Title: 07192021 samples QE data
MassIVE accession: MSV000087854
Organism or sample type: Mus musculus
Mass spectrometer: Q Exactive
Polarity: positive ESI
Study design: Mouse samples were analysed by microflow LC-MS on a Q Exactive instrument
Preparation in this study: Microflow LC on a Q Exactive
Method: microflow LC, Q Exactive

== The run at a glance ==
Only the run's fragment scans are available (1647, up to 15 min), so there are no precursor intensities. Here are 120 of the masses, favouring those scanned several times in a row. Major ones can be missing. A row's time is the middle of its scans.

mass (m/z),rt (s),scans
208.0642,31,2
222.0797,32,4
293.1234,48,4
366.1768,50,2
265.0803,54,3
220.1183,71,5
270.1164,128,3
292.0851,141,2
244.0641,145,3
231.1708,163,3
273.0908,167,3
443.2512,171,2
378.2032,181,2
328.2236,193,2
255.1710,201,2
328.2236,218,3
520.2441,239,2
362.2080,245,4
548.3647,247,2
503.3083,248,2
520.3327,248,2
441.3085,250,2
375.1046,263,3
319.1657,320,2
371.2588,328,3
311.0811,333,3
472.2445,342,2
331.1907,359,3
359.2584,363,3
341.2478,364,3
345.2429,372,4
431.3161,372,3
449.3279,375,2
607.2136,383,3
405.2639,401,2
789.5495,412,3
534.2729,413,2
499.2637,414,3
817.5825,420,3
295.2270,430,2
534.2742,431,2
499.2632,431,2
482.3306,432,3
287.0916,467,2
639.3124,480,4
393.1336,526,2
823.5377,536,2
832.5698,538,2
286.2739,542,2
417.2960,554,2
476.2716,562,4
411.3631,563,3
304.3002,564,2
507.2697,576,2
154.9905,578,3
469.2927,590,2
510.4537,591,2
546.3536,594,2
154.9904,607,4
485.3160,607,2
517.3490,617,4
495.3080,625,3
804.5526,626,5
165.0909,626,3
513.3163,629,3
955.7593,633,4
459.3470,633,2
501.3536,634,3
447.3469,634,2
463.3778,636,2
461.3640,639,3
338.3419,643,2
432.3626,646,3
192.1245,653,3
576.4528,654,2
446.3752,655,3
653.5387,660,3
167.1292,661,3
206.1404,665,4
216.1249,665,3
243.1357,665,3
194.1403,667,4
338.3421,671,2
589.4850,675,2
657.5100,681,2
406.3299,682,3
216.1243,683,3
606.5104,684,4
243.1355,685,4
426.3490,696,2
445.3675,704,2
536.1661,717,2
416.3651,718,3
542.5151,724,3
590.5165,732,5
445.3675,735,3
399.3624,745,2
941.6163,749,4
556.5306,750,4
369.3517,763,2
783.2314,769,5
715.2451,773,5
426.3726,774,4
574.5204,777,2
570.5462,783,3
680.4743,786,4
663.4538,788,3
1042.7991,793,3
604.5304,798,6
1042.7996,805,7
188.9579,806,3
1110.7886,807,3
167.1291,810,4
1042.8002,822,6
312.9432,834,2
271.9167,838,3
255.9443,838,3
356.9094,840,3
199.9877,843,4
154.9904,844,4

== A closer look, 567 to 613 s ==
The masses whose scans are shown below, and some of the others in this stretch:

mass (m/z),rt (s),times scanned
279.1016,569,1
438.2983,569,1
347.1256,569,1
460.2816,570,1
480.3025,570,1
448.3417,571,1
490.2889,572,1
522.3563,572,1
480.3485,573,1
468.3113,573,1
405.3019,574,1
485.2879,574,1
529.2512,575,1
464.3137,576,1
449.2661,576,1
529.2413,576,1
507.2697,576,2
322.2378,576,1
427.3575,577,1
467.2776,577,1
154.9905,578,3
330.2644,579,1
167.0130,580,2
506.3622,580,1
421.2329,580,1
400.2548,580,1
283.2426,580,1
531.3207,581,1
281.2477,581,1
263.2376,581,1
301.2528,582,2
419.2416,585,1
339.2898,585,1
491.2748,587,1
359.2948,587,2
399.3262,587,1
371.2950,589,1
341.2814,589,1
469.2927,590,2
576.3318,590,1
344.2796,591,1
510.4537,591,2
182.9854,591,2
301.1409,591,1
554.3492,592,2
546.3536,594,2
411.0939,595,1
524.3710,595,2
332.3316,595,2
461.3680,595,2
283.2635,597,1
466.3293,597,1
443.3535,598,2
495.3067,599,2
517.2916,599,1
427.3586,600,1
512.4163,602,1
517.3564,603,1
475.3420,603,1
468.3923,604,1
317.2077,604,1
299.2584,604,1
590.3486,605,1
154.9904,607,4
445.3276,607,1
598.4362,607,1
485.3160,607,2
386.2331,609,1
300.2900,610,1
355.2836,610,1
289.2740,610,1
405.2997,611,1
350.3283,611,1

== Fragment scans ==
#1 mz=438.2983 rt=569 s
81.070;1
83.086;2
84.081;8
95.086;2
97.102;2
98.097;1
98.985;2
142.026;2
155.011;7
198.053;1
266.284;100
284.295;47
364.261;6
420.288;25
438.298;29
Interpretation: LPE O-16:1, C21H44NO6P, [M+H]+ (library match). The chain is known only by its carbons and double bonds. Class: ether lysophosphatidylethanolamine.
Peak formulas, by exact mass: 81.070 C6H9+ | 83.086 C6H11+ | 84.081 C5H10N+ | 95.086 C7H11+ | 97.102 C7H13+ | 98.097 C6H12N+ | 98.985 H4O4P+ | 142.026 C2H9NO4P+ | 155.011 C3H8O5P+ | 198.053 C5H13NO5P+ | 266.284 C18H36N+ | 284.295 C18H38NO+ | 364.261 C18H39NO4P+ | 420.288 C21H43NO5P+ | 438.298 precursor

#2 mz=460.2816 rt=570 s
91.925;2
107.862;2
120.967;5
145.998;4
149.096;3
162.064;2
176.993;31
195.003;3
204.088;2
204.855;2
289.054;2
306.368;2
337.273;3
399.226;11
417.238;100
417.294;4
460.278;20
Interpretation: Elutes with scan 1, and together they fit one molecule, C21H44NO6P, as [M+H]+ there and [M+Na]+ here. A weak lead: LPE O-16:1, C21H44NO6P, [M+Na]+. (p = 0.54).
Peak formulas, by exact mass: 145.998 C2H6NNaO3P+ | 176.993 C3H7NaO5P+ | 417.238 C19H39NaO6P+ | 460.278 precursor

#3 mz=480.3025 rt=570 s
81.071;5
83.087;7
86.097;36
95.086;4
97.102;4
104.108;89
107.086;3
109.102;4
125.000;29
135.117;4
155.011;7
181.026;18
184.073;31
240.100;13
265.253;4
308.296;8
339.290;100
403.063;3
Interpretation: By mass alone: 104.108 C5H14NO+, 86.097 C5H12N+. Often a marker: 104.108 (choline); isomers are possible.

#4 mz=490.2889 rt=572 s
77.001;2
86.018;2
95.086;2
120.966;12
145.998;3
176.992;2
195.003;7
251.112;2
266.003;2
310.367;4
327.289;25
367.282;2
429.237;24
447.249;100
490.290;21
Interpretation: A weak lead: LPE 17:0, C22H46NO7P, [M+Na]+. (p = 0.97).
Peak formulas, by exact mass: 195.003 C3H9NaO6P+ | 327.289 C20H39O3+ | 429.237 C20H39NaO6P+ | 447.249 C20H41NaO7P+ | 490.290 precursor

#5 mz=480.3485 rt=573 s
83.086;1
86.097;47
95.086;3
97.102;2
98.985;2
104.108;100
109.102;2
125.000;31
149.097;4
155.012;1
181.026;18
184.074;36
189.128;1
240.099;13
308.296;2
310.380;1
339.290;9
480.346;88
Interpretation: By mass alone: 104.108 C5H14NO+, 86.097 C5H12N+. Often a marker: 104.108 (choline); isomers are possible.

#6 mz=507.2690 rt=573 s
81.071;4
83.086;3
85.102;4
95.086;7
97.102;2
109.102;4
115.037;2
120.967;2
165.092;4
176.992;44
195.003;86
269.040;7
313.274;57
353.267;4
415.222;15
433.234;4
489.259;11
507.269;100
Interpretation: [M+Na]+ of LPG 16:0, C22H45O9P. (p = 0.93).
Peak formulas, by exact mass: 81.071 C6H9+ | 85.102 C6H13+ | 95.086 C7H11+ | 109.102 C8H13+ | 165.092 C10H13O2+ | 176.992 C3H7NaO5P+ | 195.003 C3H9NaO6P+ | 313.274 C19H37O3+ | 353.267 C19H38NaO4+ | 415.222 C19H37NaO6P+ | 433.234 C19H39NaO7P+ | 489.259 C22H43NaO8P+ | 507.269 precursor

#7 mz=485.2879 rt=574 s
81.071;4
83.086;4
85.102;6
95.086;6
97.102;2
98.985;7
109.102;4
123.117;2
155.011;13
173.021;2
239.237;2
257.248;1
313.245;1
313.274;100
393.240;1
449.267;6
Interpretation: Comes out with scan 6, and together they fit one molecule, C22H45O9P, as [M+Na]+ there and [M+H]+ here. Tentative: LPG 16:0 (C22H45O9P, [M+H]+). The spectrum gives chain length, not branching or attachment site. Class: lysophosphatidylglycerol.
Peak formulas, by exact mass: 109.102 C8H13+ | 155.011 C3H8O5P+ | 173.021 C3H10O6P+ | 239.237 C16H31O+ | 257.248 C16H33O2+ | 313.274 C19H37O3+ | 393.240 C19H38O6P+ | 449.267 C22H42O7P+

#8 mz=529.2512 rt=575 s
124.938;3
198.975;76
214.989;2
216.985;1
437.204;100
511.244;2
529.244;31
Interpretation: Comes out with scan 6, and together they fit one molecule, C22H45O9P, as [M+Na]+ there and [M+2Na-H]+ here. Going by this scan only: Ranked ion formulas (unconfirmed): C23H37N4O10+ 0.24; C23H47O7P2S+ 0.10.

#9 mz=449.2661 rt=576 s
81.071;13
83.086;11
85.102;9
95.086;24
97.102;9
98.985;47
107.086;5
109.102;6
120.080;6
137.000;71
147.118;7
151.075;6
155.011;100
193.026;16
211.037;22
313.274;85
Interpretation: By mass alone: 109.102 C8H13+, 107.086 C8H11+, 97.102 C7H13+, 95.086 C7H11+, 85.102 C6H13+, 83.086 C6H11+, 81.071 C6H9+. Ranked ion formulas (unconfirmed): C22H42O7P+ 0.38.

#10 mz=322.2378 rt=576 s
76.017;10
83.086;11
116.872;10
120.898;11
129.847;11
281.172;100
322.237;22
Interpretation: Best ion formula, uncertain: C19H32NO3+.

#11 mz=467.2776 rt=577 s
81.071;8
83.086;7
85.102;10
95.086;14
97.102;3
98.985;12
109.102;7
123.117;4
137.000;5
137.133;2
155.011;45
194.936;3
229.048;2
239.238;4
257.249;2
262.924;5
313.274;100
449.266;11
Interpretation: Best ion formula, uncertain: C22H44O8P+. (p = 0.68).
Peak formulas, by exact mass: 81.071 C6H9+ | 83.086 C6H11+ | 85.102 C6H13+ | 95.086 C7H11+ | 98.985 H4O4P+ | 109.102 C8H13+ | 123.117 C9H15+ | 137.000 C3H6O4P+ | 155.011 C3H8O5P+ | 313.274 C19H37O3+

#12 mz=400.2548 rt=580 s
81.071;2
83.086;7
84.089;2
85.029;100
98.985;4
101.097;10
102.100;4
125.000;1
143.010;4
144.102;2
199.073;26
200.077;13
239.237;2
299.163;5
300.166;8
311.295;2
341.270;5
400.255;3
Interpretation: By mass alone: 101.097 C6H13O+, 85.029 C4H5O2+, 83.086 C6H11+. Ranked ion formulas (unconfirmed): C17H38NO9+ 0.22.

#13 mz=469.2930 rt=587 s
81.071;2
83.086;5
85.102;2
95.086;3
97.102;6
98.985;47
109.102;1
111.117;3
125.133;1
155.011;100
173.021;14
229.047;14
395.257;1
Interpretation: [M+H]+ of LPG O-16:1, C22H45O8P. (p = 0.92).
Peak formulas, by exact mass: 83.086 C6H11+ | 97.102 C7H13+ | 98.985 H4O4P+ | 155.011 C3H8O5P+ | 173.021 C3H10O6P+ | 229.047 C6H14O7P+

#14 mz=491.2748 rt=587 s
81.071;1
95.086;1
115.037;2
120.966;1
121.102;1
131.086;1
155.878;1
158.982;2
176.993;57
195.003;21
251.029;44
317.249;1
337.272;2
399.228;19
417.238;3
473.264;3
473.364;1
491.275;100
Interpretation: Comes out with scan 13, and together they fit one molecule, C22H45O8P, as [M+H]+ there and [M+Na]+ here. Probably LPG O-16:1, C22H45O8P, as [M+Na]+. (p = 0.70).
Peak formulas, by exact mass: 176.993 C3H7NaO5P+ | 195.003 C3H9NaO6P+ | 251.029 C6H13NaO7P+ | 337.272 C19H38NaO3+ | 399.228 C19H37NaO5P+ | 417.238 C19H39NaO6P+ | 473.264 C22H43NaO7P+ | 491.275 precursor

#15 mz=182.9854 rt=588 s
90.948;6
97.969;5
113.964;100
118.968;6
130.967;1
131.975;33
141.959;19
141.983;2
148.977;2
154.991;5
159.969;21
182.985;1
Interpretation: Likely inorganic or metal-containing ion. (p = 0.80)

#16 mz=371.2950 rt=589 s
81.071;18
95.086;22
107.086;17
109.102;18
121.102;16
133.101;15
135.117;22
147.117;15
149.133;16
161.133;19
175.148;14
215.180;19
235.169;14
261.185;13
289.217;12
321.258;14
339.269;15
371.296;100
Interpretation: [M+H-2H2O]+ of C25H42O4; probably Methyl Deoxycholate, COC(=O)CCC(C)C1CCC2C3CCC4CC(O)CCC4(C)C3CC(O)C12C or a near isomer. (p = 0.84). Likely class: Steroids and steroid derivatives.
Chance of each structure: 0.24 Methyl Deoxycholate, COC(=O)CCC(C)C1CCC2C3CCC4CC(O)CCC4(C)C3CC(O)C12C as [M+H-2H2O]+ | 0.06 COC(=O)CCC(C)C1CCC2C3C(O)CC4CC(O)CCC4(C)C3CCC12C as [M+H-2H2O]+ | 0.05 COC(=O)CCC(C)C1CCC2C3CCC4C=CCCC4(C)C3CC(O)C12C as [M+H-H2O]+ | 0.05 COC(=O)CCC(C)C1CCC2C3CCC4CC(O)CCC4(C)C3C(O)CC12C as [M+H-2H2O]+ | 0.03 CC(CCC(=O)O)C1(C)CCC2C3C(O)CC4CC(O)CCC4(C)C3CCC21C as [M+H-2H2O]+ | 0.57 not listed
Peak formulas, by exact mass: 81.071 C6H9+ | 95.086 C7H11+ | 107.086 C8H11+ | 109.102 C8H13+ | 121.102 C9H13+ | 133.101 C10H13+ | 135.117 C10H15+ | 147.117 C11H15+ | 149.133 C11H17+ | 161.133 C12H17+ | 175.148 C13H19+ | 215.180 C16H23+ | 235.169 C15H23O2+ | 261.185 C17H25O2+ | 289.217 C19H29O2+ | 321.258 C24H33+ | 339.269 C24H35O+ | 371.296 precursor

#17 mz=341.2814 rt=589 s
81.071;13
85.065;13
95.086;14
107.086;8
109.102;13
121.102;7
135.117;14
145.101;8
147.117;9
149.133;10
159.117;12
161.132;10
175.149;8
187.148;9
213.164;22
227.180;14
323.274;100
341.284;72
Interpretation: Best ion formula, uncertain: C24H37O+. (p = 0.79).
Peak formulas, by exact mass: 81.071 C6H9+ | 85.065 C5H9O+ | 95.086 C7H11+ | 107.086 C8H11+ | 109.102 C8H13+ | 121.102 C9H13+ | 135.117 C10H15+ | 145.101 C11H13+ | 147.117 C11H15+ | 149.133 C11H17+ | 159.117 C12H15+ | 161.132 C12H17+ | 175.149 C13H19+ | 187.148 C14H19+ | 213.164 C16H21+ | 227.180 C17H23+ | 323.274 C24H35+ | 341.284 precursor

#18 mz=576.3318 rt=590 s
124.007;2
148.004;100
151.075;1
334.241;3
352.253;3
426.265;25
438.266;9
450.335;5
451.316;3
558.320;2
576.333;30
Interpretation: Likely formula C30H51NO6S ([M+Na]+, ion C30H51NNaO6S+). (p = 0.75). Likely class: Prenol lipids.
Chance of each structure for C30H51NO6S [M+Na]+: 0.20 Cc1c(O)cc2c(c1C)OC(C)(CCCC(C)CCCC(C)CCCC(C)C(=O)NCCS(=O)(=O)O)CC2 (in silico) | 0.80 not listed
Peak formulas, by exact mass: 426.265 C21H41NNaO4S+ | 438.266 C22H41NNaO4S+ | 450.335 C28H45NNaO2+ | 576.333 precursor

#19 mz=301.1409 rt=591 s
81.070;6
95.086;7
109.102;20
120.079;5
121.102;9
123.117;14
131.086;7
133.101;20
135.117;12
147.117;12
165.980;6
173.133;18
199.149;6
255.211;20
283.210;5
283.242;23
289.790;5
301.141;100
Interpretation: By mass alone: 173.133 C13H17+, 147.117 C11H15+, 135.117 C10H15+, 133.101 C10H13+, 131.086 C10H11+, 123.117 C9H15+, 121.102 C9H13+, 109.102 C8H13+, 95.086 C7H11+, 81.070 C6H9+.

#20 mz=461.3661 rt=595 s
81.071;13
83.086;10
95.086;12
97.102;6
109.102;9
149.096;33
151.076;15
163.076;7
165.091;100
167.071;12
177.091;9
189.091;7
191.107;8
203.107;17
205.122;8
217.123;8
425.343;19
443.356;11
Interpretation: Neutral losses: H2O to 443.356. Ranked ion formulas (unconfirmed): C26H53O4S+ 0.79. If right, neutral C26H52O4S, [M+H]+. Assuming C26H53O4S+: peaks explained: 443.356 C26H51O3S+, 165.091 C10H13O2+, 151.076 C9H11O2+, 149.096 C10H13O+, 109.102 C8H13+, 97.102 C7H13+, 95.086 C7H11+, 83.086 C6H11+, 81.071 C6H9+.

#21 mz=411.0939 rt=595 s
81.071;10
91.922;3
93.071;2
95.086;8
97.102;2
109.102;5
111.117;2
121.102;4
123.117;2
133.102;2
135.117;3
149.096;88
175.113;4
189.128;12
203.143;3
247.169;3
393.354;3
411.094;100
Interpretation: By mass alone: 149.096 C10H13O+, 109.102 C8H13+, 95.086 C7H11+, 81.071 C6H9+. Ranked ion formulas (unconfirmed): C18H19O11+ 0.42; C19H23O6S2+ 0.26.

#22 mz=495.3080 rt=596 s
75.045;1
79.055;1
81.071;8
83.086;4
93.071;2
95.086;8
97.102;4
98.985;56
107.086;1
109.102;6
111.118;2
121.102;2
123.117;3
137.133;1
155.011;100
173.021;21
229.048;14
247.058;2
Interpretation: Likely formula C24H47O8P ([M+H]+, ion C24H48O8P+). (p = 0.99). Likely class: Glycerophospholipids.
Peak formulas, by exact mass: 81.071 C6H9+ | 95.086 C7H11+ | 98.985 H4O4P+ | 109.102 C8H13+ | 155.011 C3H8O5P+ | 173.021 C3H10O6P+ | 229.048 C6H14O7P+

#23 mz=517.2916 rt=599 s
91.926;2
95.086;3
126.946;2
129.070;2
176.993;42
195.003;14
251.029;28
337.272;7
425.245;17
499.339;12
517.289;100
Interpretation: By mass alone: 129.070 C10H9+, 95.086 C7H11+.

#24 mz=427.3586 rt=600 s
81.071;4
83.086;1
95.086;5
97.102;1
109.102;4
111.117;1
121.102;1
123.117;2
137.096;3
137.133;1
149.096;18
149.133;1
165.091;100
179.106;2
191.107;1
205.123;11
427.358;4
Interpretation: Likely formula C29H46O2 ([M+H]+, ion C29H47O2+). (p = 0.71). Likely class: Prenol lipids.
Chance of each structure for C29H46O2 [M+H]+: 0.28 CC(C)=CCCC(C)=CCCC(C)CCCC1(C)CCc2c(C)c(O)c(C)c(C)c2O1 | 0.06 CC(C)=CCCC(C)=CCCC(C)=CCCC(C)CCc1c(C)c(O)c(C)c(C)c1O | 0.66 not listed
Peak formulas, by exact mass: 81.071 C6H9+ | 95.086 C7H11+ | 149.096 C10H13O+ | 165.091 C10H13O2+ | 205.123 C13H17O2+ | 427.358 precursor

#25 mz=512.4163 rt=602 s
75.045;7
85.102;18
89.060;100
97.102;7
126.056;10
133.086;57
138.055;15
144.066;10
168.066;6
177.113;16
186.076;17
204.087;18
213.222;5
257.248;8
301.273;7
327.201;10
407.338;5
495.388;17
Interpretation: [M+NH4]+ of C26H54O8; a weak lead is Dodecylheptaglycol, CCCCCCCCCCCCOCCOCCOCCOCCOCCOCCOCCO or something close to it. (p = 0.67). Likely class: Organooxygen compounds.
Peak formulas, by exact mass: 75.045 C3H7O2+ | 85.102 C6H13+ | 89.060 C4H9O2+ | 97.102 C7H13+ | 133.086 C6H13O3+ | 168.066 C8H10NO3+ | 177.113 C8H17O4+ | 186.076 C8H12NO4+ | 204.087 C8H14NO5+ | 213.222 C14H29O+ | 257.248 C16H33O2+ | 327.201 C14H31O8+ | 407.338 C22H47O6+

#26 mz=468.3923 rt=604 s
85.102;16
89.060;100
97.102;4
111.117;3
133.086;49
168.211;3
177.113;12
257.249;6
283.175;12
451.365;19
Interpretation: Likely formula C24H50O7 ([M+NH4]+, ion C24H54NO7+). (p = 0.82). Likely class: Organooxygen compounds.
Chance of each structure for C24H50O7 [M+NH4]+: 0.38 Hexaethylene glycol monododecyl ether, CCCCCCCCCCCCOCCOCCOCCOCCOCCOCCO | 0.05 CCCCCCCCCCC(C)OCCOCCOCCOCCOCCOCCO (in silico) | 0.57 not listed
Peak formulas, by exact mass: 85.102 C6H13+ | 97.102 C7H13+ | 257.249 C16H33O2+ | 283.175 C12H27O7+ | 451.365 C24H51O7+

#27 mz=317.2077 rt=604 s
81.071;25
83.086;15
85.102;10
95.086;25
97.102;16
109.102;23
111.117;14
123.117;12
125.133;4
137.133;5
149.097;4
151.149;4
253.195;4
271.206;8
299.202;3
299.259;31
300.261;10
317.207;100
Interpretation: Best ion formula, uncertain: C15H29N2O5+. The call may need more than this one scan. (p = 0.73).
Chance of each structure for C15H28N2O5 [M+H]+: 0.08 9-[[(1S)-5-amino-1-carboxypentyl]amino]-9-oxononanoic acid, NCCCCC(NC(=O)CCCCCCCC(=O)O)C(=O)O (in silico) | 0.05 9-[[(5S)-5-amino-5-carboxypentyl]amino]-9-oxononanoic acid, NC(CCCCNC(=O)CCCCCCCC(=O)O)C(=O)O | 0.87 not listed
Peak formulas, by exact mass: 81.071 C6H9+ | 83.086 C6H11+ | 85.102 C6H13+ | 95.086 C7H11+ | 97.102 C7H13+ | 109.102 C8H13+ | 111.117 C8H15+ | 123.117 C9H15+ | 125.133 C9H17+ | 137.133 C10H17+ | 149.097 C10H13O+ | 151.149 C11H19+ | 317.207 precursor

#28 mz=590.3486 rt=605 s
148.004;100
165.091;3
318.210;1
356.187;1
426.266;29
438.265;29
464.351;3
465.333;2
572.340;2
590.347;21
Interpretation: Likely formula C31H53NO6S ([M+Na]+, ion C31H53NNaO6S+). (p = 0.83). Likely class: Prenol lipids.
Chance of each structure for C31H53NO6S [M+Na]+: 0.15 Cc1c(C)c2c(c(C)c1O)CCC(C)(CCCC(C)CCCC(C)CCCC(C)C(=O)NCCS(=O)(=O)O)O2 (in silico) | 0.85 not listed
Peak formulas, by exact mass: 426.266 C21H41NNaO4S+ | 438.265 C22H41NNaO4S+ | 590.347 precursor

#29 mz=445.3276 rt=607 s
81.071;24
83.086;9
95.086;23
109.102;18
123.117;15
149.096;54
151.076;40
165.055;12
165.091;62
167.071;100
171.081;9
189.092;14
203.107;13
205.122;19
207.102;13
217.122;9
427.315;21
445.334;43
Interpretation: By mass alone: 149.096 C10H13O+, 123.117 C9H15+, 109.102 C8H13+, 95.086 C7H11+, 83.086 C6H11+, 81.071 C6H9+.

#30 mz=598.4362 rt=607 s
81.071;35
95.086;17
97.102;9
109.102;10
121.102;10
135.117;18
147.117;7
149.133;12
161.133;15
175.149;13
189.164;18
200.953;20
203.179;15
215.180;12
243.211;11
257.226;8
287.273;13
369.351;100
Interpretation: By mass alone: 161.133 C12H17+, 149.133 C11H17+, 147.117 C11H15+, 135.117 C10H15+, 121.102 C9H13+, 109.102 C8H13+, 97.102 C7H13+, 95.086 C7H11+, 81.071 C6H9+.

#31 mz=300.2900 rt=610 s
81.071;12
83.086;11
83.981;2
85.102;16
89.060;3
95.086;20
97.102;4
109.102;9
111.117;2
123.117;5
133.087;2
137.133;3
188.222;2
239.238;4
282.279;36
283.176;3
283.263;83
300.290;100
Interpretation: [M+H]+ of C18H37NO2; probably Palmitoylethanolamide, CCCCCCCCCCCCCCCC(=O)NCCO or a near isomer. (p = 0.76). Likely class: Organonitrogen compounds.
Peak formulas, by exact mass: 81.071 C6H9+ | 83.086 C6H11+ | 85.102 C6H13+ | 95.086 C7H11+ | 97.102 C7H13+ | 109.102 C8H13+ | 123.117 C9H15+ | 239.238 C16H31O+ | 282.279 C18H36NO+ | 283.263 C18H35O2+ | 300.290 precursor

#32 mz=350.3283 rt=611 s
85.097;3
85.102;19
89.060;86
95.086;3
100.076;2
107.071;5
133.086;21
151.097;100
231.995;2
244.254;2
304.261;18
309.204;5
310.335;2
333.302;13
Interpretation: [M+NH4]+ of C19H40O4; a weak lead is 2-[2-(2-tridecoxyethoxy)ethoxy]ethanol, CCCCCCCCCCCCCOCCOCCOCCO or something close to it. (p = 0.55). Likely class: Organooxygen compounds.
Peak formulas, by exact mass: 85.102 C6H13+ | 107.071 C4H11O3+ | 151.097 C6H15O4+ | 333.302 C19H41O4+

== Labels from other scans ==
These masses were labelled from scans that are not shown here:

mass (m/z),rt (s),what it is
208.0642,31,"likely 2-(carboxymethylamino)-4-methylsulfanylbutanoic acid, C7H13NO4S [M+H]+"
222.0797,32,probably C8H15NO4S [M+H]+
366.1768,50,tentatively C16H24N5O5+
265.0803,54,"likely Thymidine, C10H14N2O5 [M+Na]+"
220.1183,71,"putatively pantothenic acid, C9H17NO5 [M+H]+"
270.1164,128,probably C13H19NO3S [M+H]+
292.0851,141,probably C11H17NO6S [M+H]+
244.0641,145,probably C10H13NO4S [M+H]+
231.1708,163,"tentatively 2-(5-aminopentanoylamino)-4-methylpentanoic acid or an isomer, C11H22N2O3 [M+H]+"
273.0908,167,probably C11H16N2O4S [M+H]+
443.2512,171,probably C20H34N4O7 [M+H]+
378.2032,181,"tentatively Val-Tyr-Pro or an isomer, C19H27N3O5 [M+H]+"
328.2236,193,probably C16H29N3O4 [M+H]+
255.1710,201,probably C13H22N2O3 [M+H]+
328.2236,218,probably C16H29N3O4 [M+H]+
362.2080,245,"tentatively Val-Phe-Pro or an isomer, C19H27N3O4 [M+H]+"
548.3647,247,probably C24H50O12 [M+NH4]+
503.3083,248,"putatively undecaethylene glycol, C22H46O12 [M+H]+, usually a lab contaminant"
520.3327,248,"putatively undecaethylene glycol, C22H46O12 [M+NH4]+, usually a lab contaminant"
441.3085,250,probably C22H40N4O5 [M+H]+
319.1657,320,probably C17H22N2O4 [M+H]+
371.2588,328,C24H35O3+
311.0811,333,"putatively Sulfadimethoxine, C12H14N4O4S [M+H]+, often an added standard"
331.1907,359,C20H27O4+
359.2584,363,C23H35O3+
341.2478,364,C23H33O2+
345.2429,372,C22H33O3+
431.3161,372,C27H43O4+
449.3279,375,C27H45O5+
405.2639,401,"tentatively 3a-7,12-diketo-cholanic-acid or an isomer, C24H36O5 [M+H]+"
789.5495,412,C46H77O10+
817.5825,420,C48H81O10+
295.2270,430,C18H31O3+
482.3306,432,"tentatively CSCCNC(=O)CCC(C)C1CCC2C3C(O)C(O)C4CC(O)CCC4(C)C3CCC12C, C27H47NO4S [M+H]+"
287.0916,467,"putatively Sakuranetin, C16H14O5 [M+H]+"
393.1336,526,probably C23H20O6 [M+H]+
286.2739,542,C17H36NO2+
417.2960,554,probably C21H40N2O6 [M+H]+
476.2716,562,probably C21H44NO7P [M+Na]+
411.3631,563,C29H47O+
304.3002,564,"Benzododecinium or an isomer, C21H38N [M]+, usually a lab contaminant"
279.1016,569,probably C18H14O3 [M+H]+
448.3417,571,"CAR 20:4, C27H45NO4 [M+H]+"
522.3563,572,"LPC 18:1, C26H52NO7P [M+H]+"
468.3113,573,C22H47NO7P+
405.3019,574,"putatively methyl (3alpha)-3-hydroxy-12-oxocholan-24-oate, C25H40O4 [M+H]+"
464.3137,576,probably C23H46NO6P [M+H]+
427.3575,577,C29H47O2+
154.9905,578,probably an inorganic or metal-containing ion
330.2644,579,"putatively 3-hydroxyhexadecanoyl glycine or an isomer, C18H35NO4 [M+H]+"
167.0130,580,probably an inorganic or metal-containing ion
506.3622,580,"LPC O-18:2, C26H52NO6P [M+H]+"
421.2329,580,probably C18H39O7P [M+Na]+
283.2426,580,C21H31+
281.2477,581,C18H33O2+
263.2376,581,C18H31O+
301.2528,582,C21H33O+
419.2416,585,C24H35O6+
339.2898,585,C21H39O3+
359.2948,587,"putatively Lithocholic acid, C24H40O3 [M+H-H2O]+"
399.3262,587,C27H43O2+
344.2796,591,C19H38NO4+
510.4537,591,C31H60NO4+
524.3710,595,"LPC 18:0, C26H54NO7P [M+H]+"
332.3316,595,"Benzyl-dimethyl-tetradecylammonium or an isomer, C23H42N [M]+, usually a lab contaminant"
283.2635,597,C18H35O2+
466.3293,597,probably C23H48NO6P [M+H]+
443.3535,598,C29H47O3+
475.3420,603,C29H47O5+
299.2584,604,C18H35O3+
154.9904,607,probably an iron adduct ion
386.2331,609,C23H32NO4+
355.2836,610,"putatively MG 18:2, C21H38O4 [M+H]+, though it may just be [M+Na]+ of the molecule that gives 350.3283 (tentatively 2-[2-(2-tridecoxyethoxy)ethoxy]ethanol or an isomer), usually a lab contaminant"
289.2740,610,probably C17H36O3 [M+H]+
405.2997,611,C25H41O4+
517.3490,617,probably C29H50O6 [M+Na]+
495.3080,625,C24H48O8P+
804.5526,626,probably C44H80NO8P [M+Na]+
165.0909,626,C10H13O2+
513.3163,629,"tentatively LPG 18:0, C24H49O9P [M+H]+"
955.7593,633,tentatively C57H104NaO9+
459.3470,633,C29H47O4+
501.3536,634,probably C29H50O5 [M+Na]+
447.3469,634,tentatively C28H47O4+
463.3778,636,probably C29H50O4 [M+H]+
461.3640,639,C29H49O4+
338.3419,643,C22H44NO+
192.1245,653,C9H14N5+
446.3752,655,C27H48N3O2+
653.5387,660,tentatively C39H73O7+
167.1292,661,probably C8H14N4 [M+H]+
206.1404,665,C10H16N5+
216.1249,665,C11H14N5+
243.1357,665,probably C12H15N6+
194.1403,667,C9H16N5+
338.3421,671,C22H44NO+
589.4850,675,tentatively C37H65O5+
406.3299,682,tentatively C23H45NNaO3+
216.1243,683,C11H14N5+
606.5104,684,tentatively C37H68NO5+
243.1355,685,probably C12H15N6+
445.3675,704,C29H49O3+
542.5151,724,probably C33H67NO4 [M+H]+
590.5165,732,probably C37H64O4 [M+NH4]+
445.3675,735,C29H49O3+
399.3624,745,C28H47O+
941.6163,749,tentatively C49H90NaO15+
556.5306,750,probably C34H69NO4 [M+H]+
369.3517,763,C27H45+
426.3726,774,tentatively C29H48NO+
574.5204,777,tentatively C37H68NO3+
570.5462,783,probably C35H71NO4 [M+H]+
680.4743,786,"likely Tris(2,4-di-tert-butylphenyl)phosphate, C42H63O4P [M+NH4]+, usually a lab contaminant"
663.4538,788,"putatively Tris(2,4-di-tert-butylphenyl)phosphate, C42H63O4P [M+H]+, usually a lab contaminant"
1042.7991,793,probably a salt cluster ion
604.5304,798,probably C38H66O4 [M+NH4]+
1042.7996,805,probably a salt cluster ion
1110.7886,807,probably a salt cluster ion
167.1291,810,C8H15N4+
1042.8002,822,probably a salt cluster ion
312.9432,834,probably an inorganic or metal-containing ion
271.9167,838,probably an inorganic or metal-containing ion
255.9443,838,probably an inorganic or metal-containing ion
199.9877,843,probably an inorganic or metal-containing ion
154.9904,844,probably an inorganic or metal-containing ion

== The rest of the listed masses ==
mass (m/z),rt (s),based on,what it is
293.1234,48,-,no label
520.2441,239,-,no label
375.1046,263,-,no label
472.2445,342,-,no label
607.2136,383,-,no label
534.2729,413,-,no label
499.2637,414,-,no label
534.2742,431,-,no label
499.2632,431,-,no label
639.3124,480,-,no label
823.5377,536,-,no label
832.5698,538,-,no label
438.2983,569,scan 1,"putatively LPE O-16:1, C21H44NO6P [M+H]+"
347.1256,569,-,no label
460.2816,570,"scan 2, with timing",probably [M+Na]+ of the molecule that gives 438.2983 (putatively LPE O-16:1)
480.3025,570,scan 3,no label
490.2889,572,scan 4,"tentatively LPE 17:0, C22H46NO7P [M+Na]+"
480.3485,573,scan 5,no label
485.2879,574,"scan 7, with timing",probably [M+H]+ of the molecule that gives 507.2697 (LPG 16:0)
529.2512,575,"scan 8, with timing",probably [M+2Na-H]+ of the molecule that gives 507.2697 (LPG 16:0)
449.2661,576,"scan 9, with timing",probably [M+2Na-H]+ of the molecule that gives 405.3019 (C25H40O4)
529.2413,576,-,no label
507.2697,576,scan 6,"LPG 16:0, C22H45O9P [M+Na]+"
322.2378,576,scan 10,tentatively C19H32NO3+
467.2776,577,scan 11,tentatively C22H44O8P+
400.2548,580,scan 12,no label
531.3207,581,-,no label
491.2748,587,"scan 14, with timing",probably [M+Na]+ of the molecule that gives 469.2927 (LPG O-16:1)
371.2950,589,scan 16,"likely Methyl Deoxycholate or an isomer, C25H42O4 [M+H-2H2O]+"
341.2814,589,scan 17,tentatively C24H37O+
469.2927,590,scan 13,"LPG O-16:1, C22H45O8P [M+H]+"
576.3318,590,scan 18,probably C30H51NO6S [M+Na]+
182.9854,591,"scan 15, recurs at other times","probably an inorganic or metal-containing ion (perhaps background, or a peak's tail)"
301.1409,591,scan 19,no label
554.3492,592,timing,probably [M+H]+ of the molecule that gives 576.3318 (C30H51NO6S)
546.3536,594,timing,probably [M+Na]+ of the molecule that gives 524.3710 (LPC 18:0)
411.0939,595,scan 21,no label
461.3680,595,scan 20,no label
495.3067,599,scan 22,probably C24H47O8P [M+H]+
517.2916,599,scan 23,no label
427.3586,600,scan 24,probably C29H46O2 [M+H]+
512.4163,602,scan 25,"tentatively Dodecylheptaglycol or an isomer, C26H54O8 [M+NH4]+, usually a lab contaminant"
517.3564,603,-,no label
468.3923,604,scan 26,probably C24H50O7 [M+NH4]+
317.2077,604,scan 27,tentatively C15H29N2O5+
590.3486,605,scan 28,probably C31H53NO6S [M+Na]+
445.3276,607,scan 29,no label
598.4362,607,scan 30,no label
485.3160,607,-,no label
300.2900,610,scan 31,"likely Palmitoylethanolamide or an isomer, C18H37NO2 [M+H]+"
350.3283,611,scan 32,"tentatively 2-[2-(2-tridecoxyethoxy)ethoxy]ethanol or an isomer, C19H40O4 [M+NH4]+, usually a lab contaminant"
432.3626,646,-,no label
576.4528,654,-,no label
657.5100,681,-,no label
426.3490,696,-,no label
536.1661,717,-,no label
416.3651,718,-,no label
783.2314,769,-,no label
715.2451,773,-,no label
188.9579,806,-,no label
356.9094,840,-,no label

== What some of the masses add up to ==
- At 569 s, 2 masses probably come from one molecule, putatively LPE O-16:1 (C21H44NO6P): 438.2983 [M+H]+ and 460.2816 [M+Na]+.
- At 574 s, 2 masses probably come from one molecule, putatively methyl (3alpha)-3-hydroxy-12-oxocholan-24-oate (C25H40O4): 405.3019 [M+H]+ and 449.2661 [M+2Na-H]+.
- At 576 s, 3 masses probably come from one molecule, LPG 16:0 (C22H45O9P): 507.2697 [M+Na]+, 485.2879 [M+H]+ and 529.2512 [M+2Na-H]+.
- At 590 s, 2 masses probably come from one molecule, LPG O-16:1 (C22H45O8P): 469.2927 [M+H]+ and 491.2748 [M+Na]+.
- At 590 s, 2 masses probably come from one molecule, C30H51NO6S: 576.3318 [M+Na]+ and 554.3492 [M+H]+.
- At 595 s, 2 masses probably come from one molecule, LPC 18:0 (C26H54NO7P): 524.3710 [M+H]+ and 546.3536 [M+Na]+.